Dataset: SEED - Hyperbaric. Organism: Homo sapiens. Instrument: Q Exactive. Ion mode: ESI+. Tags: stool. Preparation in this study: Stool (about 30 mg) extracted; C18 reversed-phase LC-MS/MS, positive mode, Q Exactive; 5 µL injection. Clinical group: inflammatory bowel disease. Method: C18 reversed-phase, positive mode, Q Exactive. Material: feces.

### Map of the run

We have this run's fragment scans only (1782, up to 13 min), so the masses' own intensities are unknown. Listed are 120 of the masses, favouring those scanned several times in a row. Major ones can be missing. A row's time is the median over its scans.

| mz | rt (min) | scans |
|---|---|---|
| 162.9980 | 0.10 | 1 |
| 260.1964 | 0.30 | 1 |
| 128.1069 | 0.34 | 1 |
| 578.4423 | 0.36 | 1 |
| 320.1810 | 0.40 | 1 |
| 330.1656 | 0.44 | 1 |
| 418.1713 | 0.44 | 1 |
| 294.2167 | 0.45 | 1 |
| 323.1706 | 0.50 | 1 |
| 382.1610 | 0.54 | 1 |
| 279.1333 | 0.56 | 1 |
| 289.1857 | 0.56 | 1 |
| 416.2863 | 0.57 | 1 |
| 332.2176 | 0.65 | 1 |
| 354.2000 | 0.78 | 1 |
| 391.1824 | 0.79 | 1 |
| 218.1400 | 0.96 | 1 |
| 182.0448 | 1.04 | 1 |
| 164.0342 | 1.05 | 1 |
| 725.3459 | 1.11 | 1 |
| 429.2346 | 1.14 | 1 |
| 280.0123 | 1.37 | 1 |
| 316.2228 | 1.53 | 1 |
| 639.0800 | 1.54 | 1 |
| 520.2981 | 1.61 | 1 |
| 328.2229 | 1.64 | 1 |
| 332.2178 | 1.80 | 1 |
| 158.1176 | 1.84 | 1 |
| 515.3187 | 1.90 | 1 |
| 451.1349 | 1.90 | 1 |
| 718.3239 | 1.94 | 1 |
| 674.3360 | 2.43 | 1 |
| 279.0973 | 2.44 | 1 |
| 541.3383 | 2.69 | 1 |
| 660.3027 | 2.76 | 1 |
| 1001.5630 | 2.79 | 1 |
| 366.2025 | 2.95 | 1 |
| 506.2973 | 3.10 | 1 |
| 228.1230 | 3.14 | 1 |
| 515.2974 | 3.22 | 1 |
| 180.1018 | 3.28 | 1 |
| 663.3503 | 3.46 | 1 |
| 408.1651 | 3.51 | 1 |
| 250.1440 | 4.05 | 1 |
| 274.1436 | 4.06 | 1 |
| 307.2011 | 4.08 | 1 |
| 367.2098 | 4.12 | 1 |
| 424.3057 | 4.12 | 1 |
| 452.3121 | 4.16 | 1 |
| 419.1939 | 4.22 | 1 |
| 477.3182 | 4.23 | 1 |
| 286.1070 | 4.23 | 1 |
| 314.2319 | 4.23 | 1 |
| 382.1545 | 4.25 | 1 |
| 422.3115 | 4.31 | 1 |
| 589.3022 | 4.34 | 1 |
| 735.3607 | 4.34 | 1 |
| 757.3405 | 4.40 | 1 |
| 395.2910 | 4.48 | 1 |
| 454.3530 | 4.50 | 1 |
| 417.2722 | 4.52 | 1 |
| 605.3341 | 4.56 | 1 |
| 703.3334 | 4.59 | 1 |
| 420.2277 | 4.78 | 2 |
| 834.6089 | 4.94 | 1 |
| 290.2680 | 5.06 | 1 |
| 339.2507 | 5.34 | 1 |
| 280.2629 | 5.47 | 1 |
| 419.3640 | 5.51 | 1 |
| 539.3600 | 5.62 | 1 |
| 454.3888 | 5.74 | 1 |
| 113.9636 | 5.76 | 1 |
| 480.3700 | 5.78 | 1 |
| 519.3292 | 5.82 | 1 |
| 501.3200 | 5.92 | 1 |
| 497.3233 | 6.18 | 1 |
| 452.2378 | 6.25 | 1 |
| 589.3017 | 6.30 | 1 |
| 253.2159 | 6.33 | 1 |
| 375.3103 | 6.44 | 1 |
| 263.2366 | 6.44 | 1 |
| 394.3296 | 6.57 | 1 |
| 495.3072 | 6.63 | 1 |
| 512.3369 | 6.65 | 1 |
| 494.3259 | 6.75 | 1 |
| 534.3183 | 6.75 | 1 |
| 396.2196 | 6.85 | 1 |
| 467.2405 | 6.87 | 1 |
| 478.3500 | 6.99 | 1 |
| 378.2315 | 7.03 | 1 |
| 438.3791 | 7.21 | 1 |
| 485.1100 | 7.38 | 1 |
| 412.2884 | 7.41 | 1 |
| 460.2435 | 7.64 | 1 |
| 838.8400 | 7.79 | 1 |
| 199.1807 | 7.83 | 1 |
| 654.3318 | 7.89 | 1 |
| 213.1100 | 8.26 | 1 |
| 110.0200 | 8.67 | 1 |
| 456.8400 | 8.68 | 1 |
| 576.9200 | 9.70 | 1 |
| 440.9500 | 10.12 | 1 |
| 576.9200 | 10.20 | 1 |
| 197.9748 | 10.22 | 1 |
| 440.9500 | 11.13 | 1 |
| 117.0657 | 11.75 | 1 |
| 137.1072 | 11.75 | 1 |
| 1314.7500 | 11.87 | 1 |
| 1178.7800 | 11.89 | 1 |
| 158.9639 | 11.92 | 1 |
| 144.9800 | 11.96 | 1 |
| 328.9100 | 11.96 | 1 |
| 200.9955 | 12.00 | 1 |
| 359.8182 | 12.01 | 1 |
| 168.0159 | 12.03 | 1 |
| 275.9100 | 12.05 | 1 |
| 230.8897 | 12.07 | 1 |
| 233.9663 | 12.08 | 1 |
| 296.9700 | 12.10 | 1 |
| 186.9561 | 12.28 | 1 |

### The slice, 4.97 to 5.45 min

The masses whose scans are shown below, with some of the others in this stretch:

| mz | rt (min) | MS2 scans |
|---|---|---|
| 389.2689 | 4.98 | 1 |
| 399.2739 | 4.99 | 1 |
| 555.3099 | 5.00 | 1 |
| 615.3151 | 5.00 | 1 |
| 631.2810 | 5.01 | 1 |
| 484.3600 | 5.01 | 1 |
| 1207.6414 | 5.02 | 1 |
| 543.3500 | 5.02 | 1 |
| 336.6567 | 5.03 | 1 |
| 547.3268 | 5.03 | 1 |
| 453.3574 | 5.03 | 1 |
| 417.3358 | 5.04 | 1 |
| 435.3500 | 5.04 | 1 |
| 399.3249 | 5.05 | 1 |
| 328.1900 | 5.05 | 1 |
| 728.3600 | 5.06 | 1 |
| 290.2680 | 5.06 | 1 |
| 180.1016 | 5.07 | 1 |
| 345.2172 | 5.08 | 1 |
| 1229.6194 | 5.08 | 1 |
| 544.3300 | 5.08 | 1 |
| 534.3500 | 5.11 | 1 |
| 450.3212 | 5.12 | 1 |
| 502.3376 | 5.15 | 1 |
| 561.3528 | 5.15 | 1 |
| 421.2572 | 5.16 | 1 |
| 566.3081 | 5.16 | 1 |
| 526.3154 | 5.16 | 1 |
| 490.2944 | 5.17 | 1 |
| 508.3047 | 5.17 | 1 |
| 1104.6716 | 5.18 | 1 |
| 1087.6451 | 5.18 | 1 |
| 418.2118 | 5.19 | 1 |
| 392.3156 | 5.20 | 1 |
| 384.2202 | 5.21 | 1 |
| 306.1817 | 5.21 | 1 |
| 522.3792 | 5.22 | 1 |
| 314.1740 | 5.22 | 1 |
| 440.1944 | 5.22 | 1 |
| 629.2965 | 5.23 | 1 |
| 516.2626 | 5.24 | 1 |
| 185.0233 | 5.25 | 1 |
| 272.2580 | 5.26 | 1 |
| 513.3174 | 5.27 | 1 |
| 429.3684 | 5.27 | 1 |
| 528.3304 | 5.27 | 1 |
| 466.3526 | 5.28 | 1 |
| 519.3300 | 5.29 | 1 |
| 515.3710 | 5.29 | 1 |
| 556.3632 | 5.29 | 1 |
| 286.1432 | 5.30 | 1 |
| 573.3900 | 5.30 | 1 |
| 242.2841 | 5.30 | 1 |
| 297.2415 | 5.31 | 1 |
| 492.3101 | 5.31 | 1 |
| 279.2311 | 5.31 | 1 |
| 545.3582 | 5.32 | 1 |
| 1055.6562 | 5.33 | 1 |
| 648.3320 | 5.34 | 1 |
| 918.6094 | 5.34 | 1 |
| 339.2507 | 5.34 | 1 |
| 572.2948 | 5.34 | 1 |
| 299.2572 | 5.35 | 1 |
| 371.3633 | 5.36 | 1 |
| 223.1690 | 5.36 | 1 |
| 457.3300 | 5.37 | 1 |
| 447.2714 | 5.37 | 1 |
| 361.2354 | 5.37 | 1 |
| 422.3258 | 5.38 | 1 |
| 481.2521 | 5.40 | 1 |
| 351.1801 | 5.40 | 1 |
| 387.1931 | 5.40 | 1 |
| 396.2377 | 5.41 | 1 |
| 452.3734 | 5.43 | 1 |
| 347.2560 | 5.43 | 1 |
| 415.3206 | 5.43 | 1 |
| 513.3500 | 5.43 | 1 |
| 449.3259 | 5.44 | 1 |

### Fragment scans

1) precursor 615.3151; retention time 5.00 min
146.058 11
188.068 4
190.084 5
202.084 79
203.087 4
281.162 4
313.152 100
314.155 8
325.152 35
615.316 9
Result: [M+Na]+ of C33H44N4O6, probably Urobilinogen, CCC1=C(C)C(Cc2[nH]c(Cc3[nH]c(CC4NC(=O)C(C)=C4CC)c(C)c3CCC(=O)O)c(CCC(=O)O)c2C)NC1=O. (p = 0.74). Likely class: Tetrapyrroles and derivatives.
Annotated peaks: 146.058: C7H9NNaO+; 188.068: C9H11NNaO2+; 190.084: C9H13NNaO2+; 202.084: C10H13NNaO2+; 615.316: precursor
Structure candidates for C33H44N4O6 [M+Na]+, most likely first: Urobilinogen, CCC1=C(C)C(Cc2[nH]c(Cc3[nH]c(CC4NC(=O)C(C)=C4CC)c(C)c3CCC(=O)O)c(CCC(=O)O)c2C)NC1=O, p=0.74; CCC1=C(C)C(Cc2[nH]c(Cc3[nH]c(CC4NC(=O)C(CC)=C4C)c(C)c3CCC(=O)O)c(CCC(=O)O)c2C)NC1=O, p=0.08; none of these, p=0.18

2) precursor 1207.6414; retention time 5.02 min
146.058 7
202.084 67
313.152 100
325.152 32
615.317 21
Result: Comes out with scan 1, and the two masses fit one molecule, C33H44N4O6, as [M+Na]+ there and [2M+Na]+ here. So this ion is probably C66H88N8NaO12+.
Annotated peaks: 146.058: C7H9NNaO+

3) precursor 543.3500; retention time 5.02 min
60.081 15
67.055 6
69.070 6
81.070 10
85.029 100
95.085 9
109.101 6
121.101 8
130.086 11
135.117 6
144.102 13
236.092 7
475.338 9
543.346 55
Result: Small ions: 135.117 C10H15+, 130.086 C6H12NO2+, 121.101 C9H13+, 109.101 C8H13+, 95.085 C7H11+, 85.029 C4H5O2+, 81.070 C6H9+, 69.070 C5H9+, 67.055 C5H7+, 60.081 C3H10N+.

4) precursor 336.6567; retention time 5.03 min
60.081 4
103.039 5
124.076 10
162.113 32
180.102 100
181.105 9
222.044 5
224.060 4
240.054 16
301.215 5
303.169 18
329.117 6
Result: Small ions: 124.076 C7H10NO+, 103.039 C4H7O3+.

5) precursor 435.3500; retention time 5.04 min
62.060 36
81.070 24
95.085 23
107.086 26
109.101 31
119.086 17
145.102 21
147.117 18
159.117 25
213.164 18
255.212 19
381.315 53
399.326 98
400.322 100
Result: Small ions: 159.117 C12H15+, 147.117 C11H15+, 145.102 C11H13+, 119.086 C9H11+, 109.101 C8H13+, 107.086 C8H11+, 95.085 C7H11+, 81.070 C6H9+, 62.060 C2H8NO+.

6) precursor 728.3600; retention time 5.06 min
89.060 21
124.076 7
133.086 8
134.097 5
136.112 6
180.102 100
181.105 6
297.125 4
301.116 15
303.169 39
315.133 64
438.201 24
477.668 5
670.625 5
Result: Small ions: 136.112 C9H14N+, 134.097 C9H12N+, 133.086 C6H13O3+, 124.076 C7H10NO+, 89.060 C4H9O2+.

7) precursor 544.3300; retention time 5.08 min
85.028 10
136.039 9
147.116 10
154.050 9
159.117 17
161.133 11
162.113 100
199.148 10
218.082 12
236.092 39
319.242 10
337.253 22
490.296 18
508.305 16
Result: C31H46NO7+; most likely C31H45NO7 as [M+H]+. No structure assigned. (p = 0.84). Likely class: Steroids and steroid derivatives.
Annotated peaks: 85.028: C4H5O2+; 136.039: C7H6NO2+; 147.116: C11H15+; 154.050: C7H8NO3+; 159.117: C12H15+; 161.133: C12H17+; 162.113: C7H16NO3+; 199.148: C15H19+; 218.082: C12H12NO3+; 236.092: C12H14NO4+; 319.242: C24H31+; 337.253: C24H33O+; 490.296: C31H40NO4+ (3 H2O lost); 508.305: C31H42NO5+ (2 H2O lost)
Structure candidates for C31H45NO7 [M+H]+, most likely first: CC(CCC(=O)Nc1ccc(O)c(C(=O)O)c1)C1CCC2C3C(O)CC4CC(O)CCC4(C)C3CC(O)C12C (in silico), p=0.17; none of these, p=0.83

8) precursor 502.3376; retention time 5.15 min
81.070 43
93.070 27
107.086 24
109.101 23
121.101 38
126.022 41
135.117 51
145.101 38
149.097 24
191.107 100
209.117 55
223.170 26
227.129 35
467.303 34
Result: C26H48NO8+; most likely C26H44O8 as [M+NH4]+. No structure assigned. (p = 0.89).
Annotated peaks: 81.070: C6H9+; 93.070: C7H9+; 107.086: C8H11+; 109.101: C8H13+; 121.101: C9H13+; 135.117: C10H15+; 145.101: C11H13+; 149.097: C10H13O+; 191.107: C12H15O2+; 209.117: C12H17O3+; 223.170: C14H23O2+; 227.129: C12H19O4+; 467.303: C26H43O7+ (H2O + NH3 lost)
Structure candidates for C26H44O8 [M+NH4]+, most likely first: Pseudomonic acid C, CC(=CC(=O)OCCCCCCCCC(=O)O)CC1OCC(CC=CC(C)C(C)O)C(O)C1O, p=0.20; CC(=CC(=O)CCCCCCCCC(=O)O)CC1OCC(CC2OC2C(C)C(C)O)C(O)C1O, p=0.09; none of these, p=0.71

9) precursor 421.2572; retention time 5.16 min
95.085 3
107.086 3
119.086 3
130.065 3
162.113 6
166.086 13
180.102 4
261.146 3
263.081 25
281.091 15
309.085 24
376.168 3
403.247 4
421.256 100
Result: Losses from the precursor: H2O to 403.247. Small ions: 162.113 C7H16NO3+, 130.065 C9H8N+, 119.086 C9H11+, 107.086 C8H11+, 95.085 C7H11+.

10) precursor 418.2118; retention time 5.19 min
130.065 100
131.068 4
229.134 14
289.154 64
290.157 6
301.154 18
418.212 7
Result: C25H28N3O3+; most likely C25H27N3O3 as [M+H]+. No structure assigned. (p = 0.89).
Annotated peaks: 130.065: C9H8N+; 229.134: C14H17N2O+; 289.154: C16H21N2O3+; 301.154: C17H21N2O3+; 418.212: precursor

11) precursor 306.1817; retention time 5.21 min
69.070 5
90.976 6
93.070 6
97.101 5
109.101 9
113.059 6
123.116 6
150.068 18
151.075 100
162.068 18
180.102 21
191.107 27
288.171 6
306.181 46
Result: Small ions: 123.116 C9H15+, 109.101 C8H13+, 97.101 C7H13+, 93.070 C7H9+, 69.070 C5H9+. Ranked ion formulas (unconfirmed): C16H24N3O3+, score 0.30.

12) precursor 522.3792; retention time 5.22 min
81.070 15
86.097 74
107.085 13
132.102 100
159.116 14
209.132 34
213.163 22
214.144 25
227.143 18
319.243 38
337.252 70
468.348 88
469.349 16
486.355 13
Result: [M+H]+ of C30H51NO6; probably Leucocholic acid, CC(C)CC(NC(=O)CCC(C)C1CCC2C3C(O)CC4CC(O)CCC4(C)C3CC(O)C12C)C(=O)O or a near isomer. (p = 0.89). Likely class: Steroids and steroid derivatives.
Annotated peaks: 81.070: C6H9+; 86.097: C5H12N+; 107.085: C8H11+; 132.102: C6H14NO2+; 159.116: C12H15+; 209.132: C16H17+; 214.144: C11H20NO3+; 227.143: C16H19O+; 468.348: C30H46NO3+ (3 H2O lost)

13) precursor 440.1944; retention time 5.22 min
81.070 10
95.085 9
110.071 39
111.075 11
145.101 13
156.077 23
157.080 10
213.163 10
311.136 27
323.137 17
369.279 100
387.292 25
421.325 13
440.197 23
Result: Elutes with scan 10, and together they fit one molecule, C25H27N3O3, as [M+H]+ there and [M+Na]+ here. The ion is then C25H27N3NaO3+.

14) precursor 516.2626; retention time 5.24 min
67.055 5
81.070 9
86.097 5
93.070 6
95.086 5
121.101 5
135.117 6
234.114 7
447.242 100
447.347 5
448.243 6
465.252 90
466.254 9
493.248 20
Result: Small ions: 135.117 C10H15+, 93.070 C7H9+, 81.070 C6H9+, 67.055 C5H7+.

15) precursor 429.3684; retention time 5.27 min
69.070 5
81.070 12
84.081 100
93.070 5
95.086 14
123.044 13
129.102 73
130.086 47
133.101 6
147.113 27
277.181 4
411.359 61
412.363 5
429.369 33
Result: [M+H]+ of C24H48N2O4; a weak lead is 6-amino-2-(12-hydroxyoctadecanoylamino)hexanoic acid, CCCCCCC(O)CCCCCCCCCCC(=O)NC(CCCCN)C(=O)O or something close to it. (p = 0.52).
Annotated peaks: 69.070: C5H9+; 81.070: C6H9+; 84.081: C5H10N+; 93.070: C7H9+; 95.086: C7H11+; 123.044: C7H7O2+; 129.102: C6H13N2O+; 130.086: C6H12NO2+; 133.101: C10H13+; 147.113: C6H15N2O2+; 411.359: C24H47N2O3+ (H2O lost); 429.369: precursor
Structure candidates for C24H48N2O4 [M+H]+, most likely first: 6-amino-2-(12-hydroxyoctadecanoylamino)hexanoic acid, CCCCCCC(O)CCCCCCCCCCC(=O)NC(CCCCN)C(=O)O, p=0.25; CCCCCCC(O)CCCCCCCCCCC(=O)NCCCCC(N)C(=O)O (in silico), p=0.03; none of these, p=0.72

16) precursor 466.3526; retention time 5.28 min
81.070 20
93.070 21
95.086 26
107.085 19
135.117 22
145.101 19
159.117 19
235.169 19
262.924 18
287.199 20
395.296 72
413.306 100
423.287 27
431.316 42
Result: C27H48NO5+; most likely C27H44O5 as [M+NH4]+. No structure assigned. (p = 0.99).
Annotated peaks: 81.070: C6H9+; 93.070: C7H9+; 95.086: C7H11+; 107.085: C8H11+; 135.117: C10H15+; 145.101: C11H13+; 159.117: C12H15+; 235.169: C15H23O2+; 395.296: C27H39O2+; 413.306: C27H41O3+ (2 H2O + NH3 lost); 431.316: C27H43O4+ (H2O + NH3 lost)
Structure candidates for C27H44O5 [M+NH4]+, most likely first: CC(C)CC1(O)CC(C)C2C1C(=O)C1C3C(O)C(O)C4CC(O)CCC4(C)C3CCC12C, p=0.30; CC(CCCC(C)C1CCC2C3C(O)C(=O)C4CC(O)CCC4(C)C3CCC12C)C(=O)O (in silico), p=0.03; none of these, p=0.67

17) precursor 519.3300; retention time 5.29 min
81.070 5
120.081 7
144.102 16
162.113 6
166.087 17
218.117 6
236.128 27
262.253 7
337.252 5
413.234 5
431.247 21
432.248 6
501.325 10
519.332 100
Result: Small ions: 162.113 C7H16NO3+, 120.081 C8H10N+, 81.070 C6H9+.

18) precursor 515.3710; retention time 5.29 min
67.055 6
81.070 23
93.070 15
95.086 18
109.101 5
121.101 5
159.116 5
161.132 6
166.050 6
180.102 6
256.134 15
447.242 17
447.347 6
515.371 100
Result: Small ions: 161.132 C12H17+, 159.116 C12H15+, 121.101 C9H13+, 109.101 C8H13+, 95.086 C7H11+, 93.070 C7H9+, 81.070 C6H9+, 67.055 C5H7+.

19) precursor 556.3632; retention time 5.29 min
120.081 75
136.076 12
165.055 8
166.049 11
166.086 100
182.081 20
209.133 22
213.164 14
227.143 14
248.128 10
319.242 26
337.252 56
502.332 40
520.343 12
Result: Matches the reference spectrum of Phe-CA. Formula C33H49NO6, ion [M+H]+, structure CC(CCC(=O)NC(Cc1ccccc1)C(=O)O)C1CCC2C3C(O)CC4CC(O)CCC4(C)C3CC(O)C12C. The isomer Phe-gMCA (CC(CCC(=O)NC(Cc1ccccc1)C(=O)O)C1CCC2C3C(O)C(O)C4CC(O)CCC4(C)C3CCC12C) fits about as well.
Annotated peaks: 120.081: C8H10N+; 166.086: C9H12NO2+; 209.133: C16H17+; 213.164: C16H21+; 227.143: C16H19O+; 248.128: C14H18NO3+; 319.242: C24H31+; 337.252: C24H33O+; 502.332: C33H44NO3+ (3 H2O lost); 520.343: C33H46NO4+ (2 H2O lost)

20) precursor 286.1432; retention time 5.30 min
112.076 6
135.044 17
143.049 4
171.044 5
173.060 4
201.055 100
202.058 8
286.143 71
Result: Putatively Piperine (C17H19NO3, [M+H]+): O=C(C=CC=Cc1ccc2c(c1)OCO2)N1CCCCC1.
Annotated peaks: 112.076: C6H10NO+; 135.044: C8H7O2+; 143.049: C10H7O+; 171.044: C11H7O2+; 173.060: C11H9O2+; 201.055: C12H9O3+ (C5H11N lost); 286.143: precursor

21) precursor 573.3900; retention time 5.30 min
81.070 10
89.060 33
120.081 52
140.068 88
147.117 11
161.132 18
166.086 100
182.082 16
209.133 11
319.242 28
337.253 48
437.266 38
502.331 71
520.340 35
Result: Appears at about the same time as scan 19, and together they fit one molecule, C33H49NO6, as [M+H]+ there and [M+NH4]+ here. [M+NH4]+ of C33H49NO6; probably Phe-CA, CC(CCC(=O)NC(Cc1ccccc1)C(=O)O)C1CCC2C3C(O)CC4CC(O)CCC4(C)C3CC(O)C12C or a near isomer. (p = 0.83).
Annotated peaks: 81.070: C6H9+; 120.081: C8H10N+; 147.117: C11H15+; 161.132: C12H17+; 166.086: C9H12NO2+; 182.082: C9H12NO3+; 209.133: C16H17+; 319.242: C24H31+; 337.253: C24H33O+; 437.266: C23H37N2O6+; 502.331: C33H44NO3+; 520.340: C33H46NO4+ (2 H2O + NH3 lost)
Structure candidates for C33H49NO6 [M+NH4]+, most likely first: Phe-CA, CC(CCC(=O)NC(Cc1ccccc1)C(=O)O)C1CCC2C3C(O)CC4CC(O)CCC4(C)C3CC(O)C12C, p=0.19; Phe-gMCA, CC(CCC(=O)NC(Cc1ccccc1)C(=O)O)C1CCC2C3C(O)C(O)C4CC(O)CCC4(C)C3CCC12C (in silico), p=0.08; Tyr-HDCA, CC(CCC(=O)NC(Cc1ccc(O)cc1)C(=O)O)C1CCC2C3CC(O)C4CC(O)CCC4(C)C3CCC12C (in silico), p=0.03; none of these, p=0.70

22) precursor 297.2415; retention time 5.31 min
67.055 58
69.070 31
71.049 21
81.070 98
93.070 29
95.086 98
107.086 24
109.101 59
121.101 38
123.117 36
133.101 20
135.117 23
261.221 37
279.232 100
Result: Ion formula C18H33O3+; adduct and structure open. (p = 1.00).
Annotated peaks: 67.055: C5H7+; 69.070: C5H9+; 71.049: C4H7O+; 81.070: C6H9+; 93.070: C7H9+; 95.086: C7H11+; 107.086: C8H11+; 109.101: C8H13+; 121.101: C9H13+; 123.117: C9H15+; 133.101: C10H13+; 135.117: C10H15+; 261.221: C18H29O+ (2 H2O lost); 279.232: C18H31O2+ (H2O lost)

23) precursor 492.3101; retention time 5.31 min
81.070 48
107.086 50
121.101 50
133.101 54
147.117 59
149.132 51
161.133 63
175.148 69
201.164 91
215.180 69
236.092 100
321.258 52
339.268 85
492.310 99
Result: C31H42NO4+; most likely C31H45NO6 as [M+H-2H2O]+. No structure assigned. (p = 0.86).
Annotated peaks: 81.070: C6H9+; 107.086: C8H11+; 121.101: C9H13+; 133.101: C10H13+; 147.117: C11H15+; 149.132: C11H17+; 161.133: C12H17+; 175.148: C13H19+; 201.164: C15H21+; 215.180: C16H23+; 236.092: C12H14NO4+; 321.258: C24H33+; 339.268: C24H35O+; 492.310: precursor
Structure candidates for C31H45NO6 [M+H-2H2O]+, most likely first: CC(CCC(=O)Nc1ccc(O)c(C(=O)O)c1)C1CCC2C3CCC4CC(O)CCC4(C)C3CC(O)C12C (in silico), p=0.12; CC(CCC(=O)Nc1ccc(O)c(C(=O)O)c1)C1CCC2C3C(O)CC4CC(O)CCC4(C)C3CCC12C, p=0.05; none of these, p=0.83

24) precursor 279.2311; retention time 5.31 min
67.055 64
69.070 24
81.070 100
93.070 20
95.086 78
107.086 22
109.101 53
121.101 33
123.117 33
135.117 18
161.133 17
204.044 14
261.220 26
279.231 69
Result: Ion formula C18H31O2+; adduct and structure open. (p = 1.00).
Annotated peaks: 67.055: C5H7+; 69.070: C5H9+; 81.070: C6H9+; 93.070: C7H9+; 95.086: C7H11+; 107.086: C8H11+; 109.101: C8H13+; 121.101: C9H13+; 123.117: C9H15+; 135.117: C10H15+; 161.133: C12H17+; 261.220: C18H29O+ (H2O lost); 279.231: precursor

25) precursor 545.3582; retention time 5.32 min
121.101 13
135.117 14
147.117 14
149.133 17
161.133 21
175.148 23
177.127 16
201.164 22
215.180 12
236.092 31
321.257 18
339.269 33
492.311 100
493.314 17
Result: Comes out with scan 23, and the two masses fit one molecule, C31H45NO6, as [M+H-2H2O]+ there and [M+NH4]+ here. [M+NH4]+ of C31H45NO6; a weak lead is CC(CCC(=O)Nc1ccc(O)c(C(=O)O)c1)C1CCC2C3C(O)CC4CC(O)CCC4(C)C3CCC12C or something close to it. (p = 0.51).
Annotated peaks: 121.101: C9H13+; 135.117: C10H15+; 147.117: C11H15+; 149.133: C11H17+; 161.133: C12H17+; 175.148: C13H19+; 177.127: C12H17O+; 201.164: C15H21+; 215.180: C16H23+; 236.092: C12H14NO4+; 321.257: C24H33+; 339.269: C24H35O+; 492.311: C31H42NO4+ (2 H2O + NH3 lost)
Structure candidates for C31H45NO6 [M+NH4]+, most likely first: CC(CCC(=O)Nc1ccc(O)c(C(=O)O)c1)C1CCC2C3C(O)CC4CC(O)CCC4(C)C3CCC12C, p=0.22; none of these, p=0.78

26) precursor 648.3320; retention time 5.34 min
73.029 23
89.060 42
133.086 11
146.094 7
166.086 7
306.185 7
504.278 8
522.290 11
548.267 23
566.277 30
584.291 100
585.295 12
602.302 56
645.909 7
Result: Small ions: 133.086 C6H13O3+, 89.060 C4H9O2+, 73.029 C3H5O2+.

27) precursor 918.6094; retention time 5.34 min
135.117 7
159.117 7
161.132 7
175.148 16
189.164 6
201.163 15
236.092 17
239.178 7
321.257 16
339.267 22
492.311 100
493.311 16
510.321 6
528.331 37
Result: Small ions: 161.132 C12H17+, 159.117 C12H15+, 135.117 C10H15+.

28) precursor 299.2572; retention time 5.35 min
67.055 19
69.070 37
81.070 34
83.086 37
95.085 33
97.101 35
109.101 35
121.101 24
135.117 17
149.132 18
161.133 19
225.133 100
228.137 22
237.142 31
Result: Best ion formula, uncertain: C18H35O3+. A better scan would help confirm this. (p = 0.81).
Annotated peaks: 67.055: C5H7+; 69.070: C5H9+; 81.070: C6H9+; 83.086: C6H11+; 95.085: C7H11+; 97.101: C7H13+; 109.101: C8H13+; 121.101: C9H13+; 135.117: C10H15+; 149.132: C11H17+; 161.133: C12H17+

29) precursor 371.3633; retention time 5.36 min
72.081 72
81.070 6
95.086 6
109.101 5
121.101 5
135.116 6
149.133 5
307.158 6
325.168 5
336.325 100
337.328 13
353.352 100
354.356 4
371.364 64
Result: C22H47N2O2+; most likely C22H46N2O2 as [M+H]+. No structure assigned. (p = 0.98).
Annotated peaks: 72.081: C4H10N+; 81.070: C6H9+; 95.086: C7H11+; 109.101: C8H13+; 121.101: C9H13+; 135.116: C10H15+; 149.133: C11H17+; 336.325: C22H42NO+ (H2O + NH3 lost); 353.352: C22H45N2O+ (H2O lost); 371.364: precursor
Structure candidates for C22H46N2O2 [M+H]+, most likely first: CCCCCCC(O)CCCCCCCCCCC(=O)NCCCCN (in silico), p=0.12; CCCCCCCCC(O)CCCCCCCCC(=O)NCCCCN (in silico), p=0.04; CCCCCCCCCC(O)CCCCCCCC(=O)NCCCCN (in silico), p=0.03; none of these, p=0.81

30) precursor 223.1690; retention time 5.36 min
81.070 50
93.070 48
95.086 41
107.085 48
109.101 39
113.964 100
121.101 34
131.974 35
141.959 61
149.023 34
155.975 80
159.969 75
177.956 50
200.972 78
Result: Best ion formula, uncertain: C14H23O2+. Some main peaks are unassigned, so the spectrum may be mixed.

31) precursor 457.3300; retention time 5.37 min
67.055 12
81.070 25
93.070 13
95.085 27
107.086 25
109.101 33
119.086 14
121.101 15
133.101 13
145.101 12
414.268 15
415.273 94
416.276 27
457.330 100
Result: Small ions: 145.101 C11H13+, 133.101 C10H13+, 121.101 C9H13+, 119.086 C9H11+, 109.101 C8H13+, 107.086 C8H11+, 95.085 C7H11+, 93.070 C7H9+, 81.070 C6H9+, 67.055 C5H7+.

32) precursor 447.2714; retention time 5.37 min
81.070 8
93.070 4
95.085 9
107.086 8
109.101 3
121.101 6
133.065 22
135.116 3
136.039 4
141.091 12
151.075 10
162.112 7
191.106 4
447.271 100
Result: Small ions: 162.112 C7H16NO3+, 135.116 C10H15+, 121.101 C9H13+, 109.101 C8H13+, 107.086 C8H11+, 95.085 C7H11+, 93.070 C7H9+, 81.070 C6H9+. Ranked ion formulas (unconfirmed): C21H39N2O8+, score 0.09.

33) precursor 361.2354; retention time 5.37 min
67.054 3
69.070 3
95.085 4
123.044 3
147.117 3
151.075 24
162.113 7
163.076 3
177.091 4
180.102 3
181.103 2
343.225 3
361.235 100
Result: C20H34NaO4+; most likely C20H34O4 as [M+Na]+. No structure assigned. A better scan would help confirm this. (p = 0.75).
Annotated peaks: 67.054: C5H7+; 69.070: C5H9+; 95.085: C7H11+; 123.044: C7H7O2+; 147.117: C11H15+; 151.075: C9H11O2+; 163.076: C10H11O2+; 177.091: C11H13O2+; 343.225: C20H32NaO3+ (H2O lost); 361.235: precursor

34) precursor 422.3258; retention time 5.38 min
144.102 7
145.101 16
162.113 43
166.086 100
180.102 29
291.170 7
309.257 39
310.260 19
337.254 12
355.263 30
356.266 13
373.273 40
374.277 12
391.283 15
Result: Best ion formula, uncertain: C25H44NO4+. (p = 0.57).
Annotated peaks: 145.101: C11H13+; 162.113: C7H16NO3+; 166.086: C9H12NO2+; 180.102: C10H14NO2+; 309.257: C23H33+; 337.254: C24H33O+; 355.263: C24H35O2+; 373.273: C24H37O3+; 391.283: C24H39O4+ (CH5N lost)

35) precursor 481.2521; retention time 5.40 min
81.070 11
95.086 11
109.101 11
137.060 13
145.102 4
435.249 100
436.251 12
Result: Losses from the precursor: CH2O2 to 435.249. Ranked ion formulas (unconfirmed): C28H37N2O3S+, score 0.75; C24H37N2O8+, score 0.23. If right, neutral C28H36N2O3S, [M+H]+. Assuming C28H37N2O3S+: assigned ions: 435.249 C27H35N2OS+, 145.102 C11H13+, 137.060 C8H9O2+, 109.101 C8H13+, 95.086 C7H11+, 81.070 C6H9+.

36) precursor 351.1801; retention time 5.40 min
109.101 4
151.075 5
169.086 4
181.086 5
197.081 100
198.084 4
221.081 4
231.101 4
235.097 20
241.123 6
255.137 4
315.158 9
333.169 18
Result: C19H27O6+; most likely C19H26O6 as [M+H]+. No structure assigned. (p = 0.82).
Annotated peaks: 109.101: C8H13+; 151.075: C9H11O2+; 169.086: C9H13O3+; 181.086: C10H13O3+; 197.081: C10H13O4+; 221.081: C12H13O4+; 231.101: C14H15O3+; 235.097: C13H15O4+; 241.123: C16H17O2+; 255.137: C17H19O2+; 315.158: C19H23O4+ (2 H2O lost); 333.169: C19H25O5+ (H2O lost)

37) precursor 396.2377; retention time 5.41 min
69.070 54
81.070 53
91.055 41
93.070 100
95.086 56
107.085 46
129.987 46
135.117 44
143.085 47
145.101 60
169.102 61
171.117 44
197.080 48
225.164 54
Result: Best ion formula, uncertain: C21H34NO6+. (p = 0.80).
Annotated peaks: 69.070: C5H9+; 81.070: C6H9+; 91.055: C7H7+; 93.070: C7H9+; 95.086: C7H11+; 107.085: C8H11+; 135.117: C10H15+; 143.085: C11H11+; 145.101: C11H13+; 169.102: C13H13+; 171.117: C13H15+

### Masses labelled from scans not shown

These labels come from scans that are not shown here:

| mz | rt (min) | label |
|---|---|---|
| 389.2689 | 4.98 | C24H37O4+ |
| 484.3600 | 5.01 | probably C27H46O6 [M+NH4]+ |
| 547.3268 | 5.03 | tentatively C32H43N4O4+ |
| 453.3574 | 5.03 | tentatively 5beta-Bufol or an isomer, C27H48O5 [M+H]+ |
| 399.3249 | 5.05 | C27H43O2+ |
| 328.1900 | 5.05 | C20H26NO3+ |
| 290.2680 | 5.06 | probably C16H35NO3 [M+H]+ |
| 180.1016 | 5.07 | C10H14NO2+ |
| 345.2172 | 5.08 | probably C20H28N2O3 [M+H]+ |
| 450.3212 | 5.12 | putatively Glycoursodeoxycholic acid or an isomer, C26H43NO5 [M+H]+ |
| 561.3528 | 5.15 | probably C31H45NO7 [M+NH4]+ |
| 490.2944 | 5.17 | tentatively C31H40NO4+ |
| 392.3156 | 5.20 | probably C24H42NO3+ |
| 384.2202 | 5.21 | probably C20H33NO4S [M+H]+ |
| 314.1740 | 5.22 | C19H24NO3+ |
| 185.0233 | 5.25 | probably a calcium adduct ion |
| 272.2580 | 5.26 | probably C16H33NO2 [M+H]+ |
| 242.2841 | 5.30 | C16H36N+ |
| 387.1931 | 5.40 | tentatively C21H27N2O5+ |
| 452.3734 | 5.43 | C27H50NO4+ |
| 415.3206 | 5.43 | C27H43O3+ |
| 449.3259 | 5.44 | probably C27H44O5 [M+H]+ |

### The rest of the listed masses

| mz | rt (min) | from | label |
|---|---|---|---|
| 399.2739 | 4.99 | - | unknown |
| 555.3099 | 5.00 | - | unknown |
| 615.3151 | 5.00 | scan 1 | likely Urobilinogen, C33H44N4O6 [M+Na]+ |
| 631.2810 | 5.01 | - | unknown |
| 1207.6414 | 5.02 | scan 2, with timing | probably [2M+Na]+ of the molecule that gives 615.3151 (likely Urobilinogen) |
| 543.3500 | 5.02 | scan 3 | unknown |
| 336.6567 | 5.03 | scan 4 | unknown |
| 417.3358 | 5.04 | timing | probably [M+H-2H2O]+ of the molecule that gives 453.3574 (tentatively 5beta-Bufol or an isomer) |
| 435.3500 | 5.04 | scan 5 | unknown |
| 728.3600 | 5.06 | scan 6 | unknown |
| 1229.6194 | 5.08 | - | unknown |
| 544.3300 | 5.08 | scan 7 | probably C31H45NO7 [M+H]+ |
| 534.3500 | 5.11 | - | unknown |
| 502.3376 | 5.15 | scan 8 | probably C26H44O8 [M+NH4]+ |
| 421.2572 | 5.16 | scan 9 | unknown |
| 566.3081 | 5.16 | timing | probably [M+Na]+ of the molecule that gives 561.3528 (C31H45NO7) |
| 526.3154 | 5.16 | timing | probably [M+H-H2O]+ of the molecule that gives 561.3528 (C31H45NO7) |
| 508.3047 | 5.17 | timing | probably [M+H-2H2O]+ of the molecule that gives 561.3528 (C31H45NO7) |
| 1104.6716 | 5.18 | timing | probably [2M+NH4]+ of the molecule that gives 561.3528 (C31H45NO7) |
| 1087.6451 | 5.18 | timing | probably [2M+H]+ of the molecule that gives 561.3528 (C31H45NO7) |
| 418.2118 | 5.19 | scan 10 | probably C25H27N3O3 [M+H]+ |
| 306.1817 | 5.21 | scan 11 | unknown |
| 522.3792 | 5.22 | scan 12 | likely Leucocholic acid or an isomer, C30H51NO6 [M+H]+ |
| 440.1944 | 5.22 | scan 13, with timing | probably [M+Na]+ of the molecule that gives 418.2118 (C25H27N3O3) |
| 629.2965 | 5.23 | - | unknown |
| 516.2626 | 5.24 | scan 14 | unknown |
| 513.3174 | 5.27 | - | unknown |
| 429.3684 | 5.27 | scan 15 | tentatively 6-amino-2-(12-hydroxyoctadecanoylamino)hexanoic acid or an isomer, C24H48N2O4 [M+H]+ |
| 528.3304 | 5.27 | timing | probably [M+H]+ of the molecule that gives 545.3582 (C31H45NO6) |
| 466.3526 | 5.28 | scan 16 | probably C27H44O5 [M+NH4]+ |
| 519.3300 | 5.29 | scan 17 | unknown |
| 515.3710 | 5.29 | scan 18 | unknown |
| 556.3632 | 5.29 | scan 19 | putatively Phe-CA or an isomer, C33H49NO6 [M+H]+ |
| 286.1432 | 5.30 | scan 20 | putatively Piperine, C17H19NO3 [M+H]+ |
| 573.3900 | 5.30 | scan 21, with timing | probably [M+NH4]+ of the molecule that gives 556.3632 (putatively Phe-CA or an isomer) |
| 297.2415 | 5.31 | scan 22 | C18H33O3+ |
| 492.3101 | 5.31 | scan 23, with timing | probably [M+H-2H2O]+ of the molecule that gives 545.3582 (C31H45NO6) |
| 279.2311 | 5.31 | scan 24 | C18H31O2+ |
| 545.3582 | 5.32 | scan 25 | tentatively CC(CCC(=O)Nc1ccc(O)c(C(=O)O)c1)C1CCC2C3C(O)CC4CC(O)CCC4(C)C3CCC12C or an isomer, C31H45NO6 [M+NH4]+ |
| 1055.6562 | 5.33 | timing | probably [2M+H]+ of the molecule that gives 545.3582 (C31H45NO6) |
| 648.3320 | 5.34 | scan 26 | unknown |
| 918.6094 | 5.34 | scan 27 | unknown |
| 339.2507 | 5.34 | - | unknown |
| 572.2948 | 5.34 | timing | probably [M+2Na-H]+ of the molecule that gives 545.3582 (C31H45NO6) |
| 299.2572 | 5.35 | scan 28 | tentatively C18H35O3+ |
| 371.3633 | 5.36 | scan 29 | probably C22H46N2O2 [M+H]+ |
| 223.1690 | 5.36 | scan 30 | tentatively C14H23O2+ (the spectrum may be mixed) |
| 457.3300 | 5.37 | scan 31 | unknown |
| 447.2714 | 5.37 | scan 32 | unknown |
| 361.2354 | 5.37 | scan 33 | probably C20H34O4 [M+Na]+ |
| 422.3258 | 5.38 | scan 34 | tentatively C25H44NO4+ |
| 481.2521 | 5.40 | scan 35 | unknown |
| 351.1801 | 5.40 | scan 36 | probably C19H26O6 [M+H]+ |
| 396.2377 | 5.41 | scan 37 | tentatively C21H34NO6+ |
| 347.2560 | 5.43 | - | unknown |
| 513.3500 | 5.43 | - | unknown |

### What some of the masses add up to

- At 5.00 min, 2 masses probably come from one molecule, likely Urobilinogen (C33H44N4O6): 615.3151 [M+Na]+ and 1207.6414 [2M+Na]+.
- At 5.03 min, 2 masses probably come from one molecule, tentatively 5beta-Bufol or an isomer (C27H48O5): 453.3574 [M+H]+ and 417.3358 [M+H-2H2O]+.
- At 5.15 min, 6 masses probably come from one molecule, C31H45NO7: 561.3528 [M+NH4]+, 566.3081 [M+Na]+, 526.3154 [M+H-H2O]+, 508.3047 [M+H-2H2O]+, 1087.6451 [2M+H]+ and 1104.6716 [2M+NH4]+.
- At 5.19 min, 2 masses probably come from one molecule, C25H27N3O3: 418.2118 [M+H]+ and 440.1944 [M+Na]+.
- At 5.29 min, 2 masses probably come from one molecule, putatively Phe-CA or an isomer (C33H49NO6): 556.3632 [M+H]+ and 573.3900 [M+NH4]+.
- At 5.32 min, 5 masses probably come from one molecule, tentatively CC(CCC(=O)Nc1ccc(O)c(C(=O)O)c1)C1CCC2C3C(O)CC4CC(O)CCC4(C)C3CCC12C or an isomer (C31H45NO6): 545.3582 [M+NH4]+, 528.3304 [M+H]+, 492.3101 [M+H-2H2O]+, 572.2948 [M+2Na-H]+ and 1055.6562 [2M+H]+.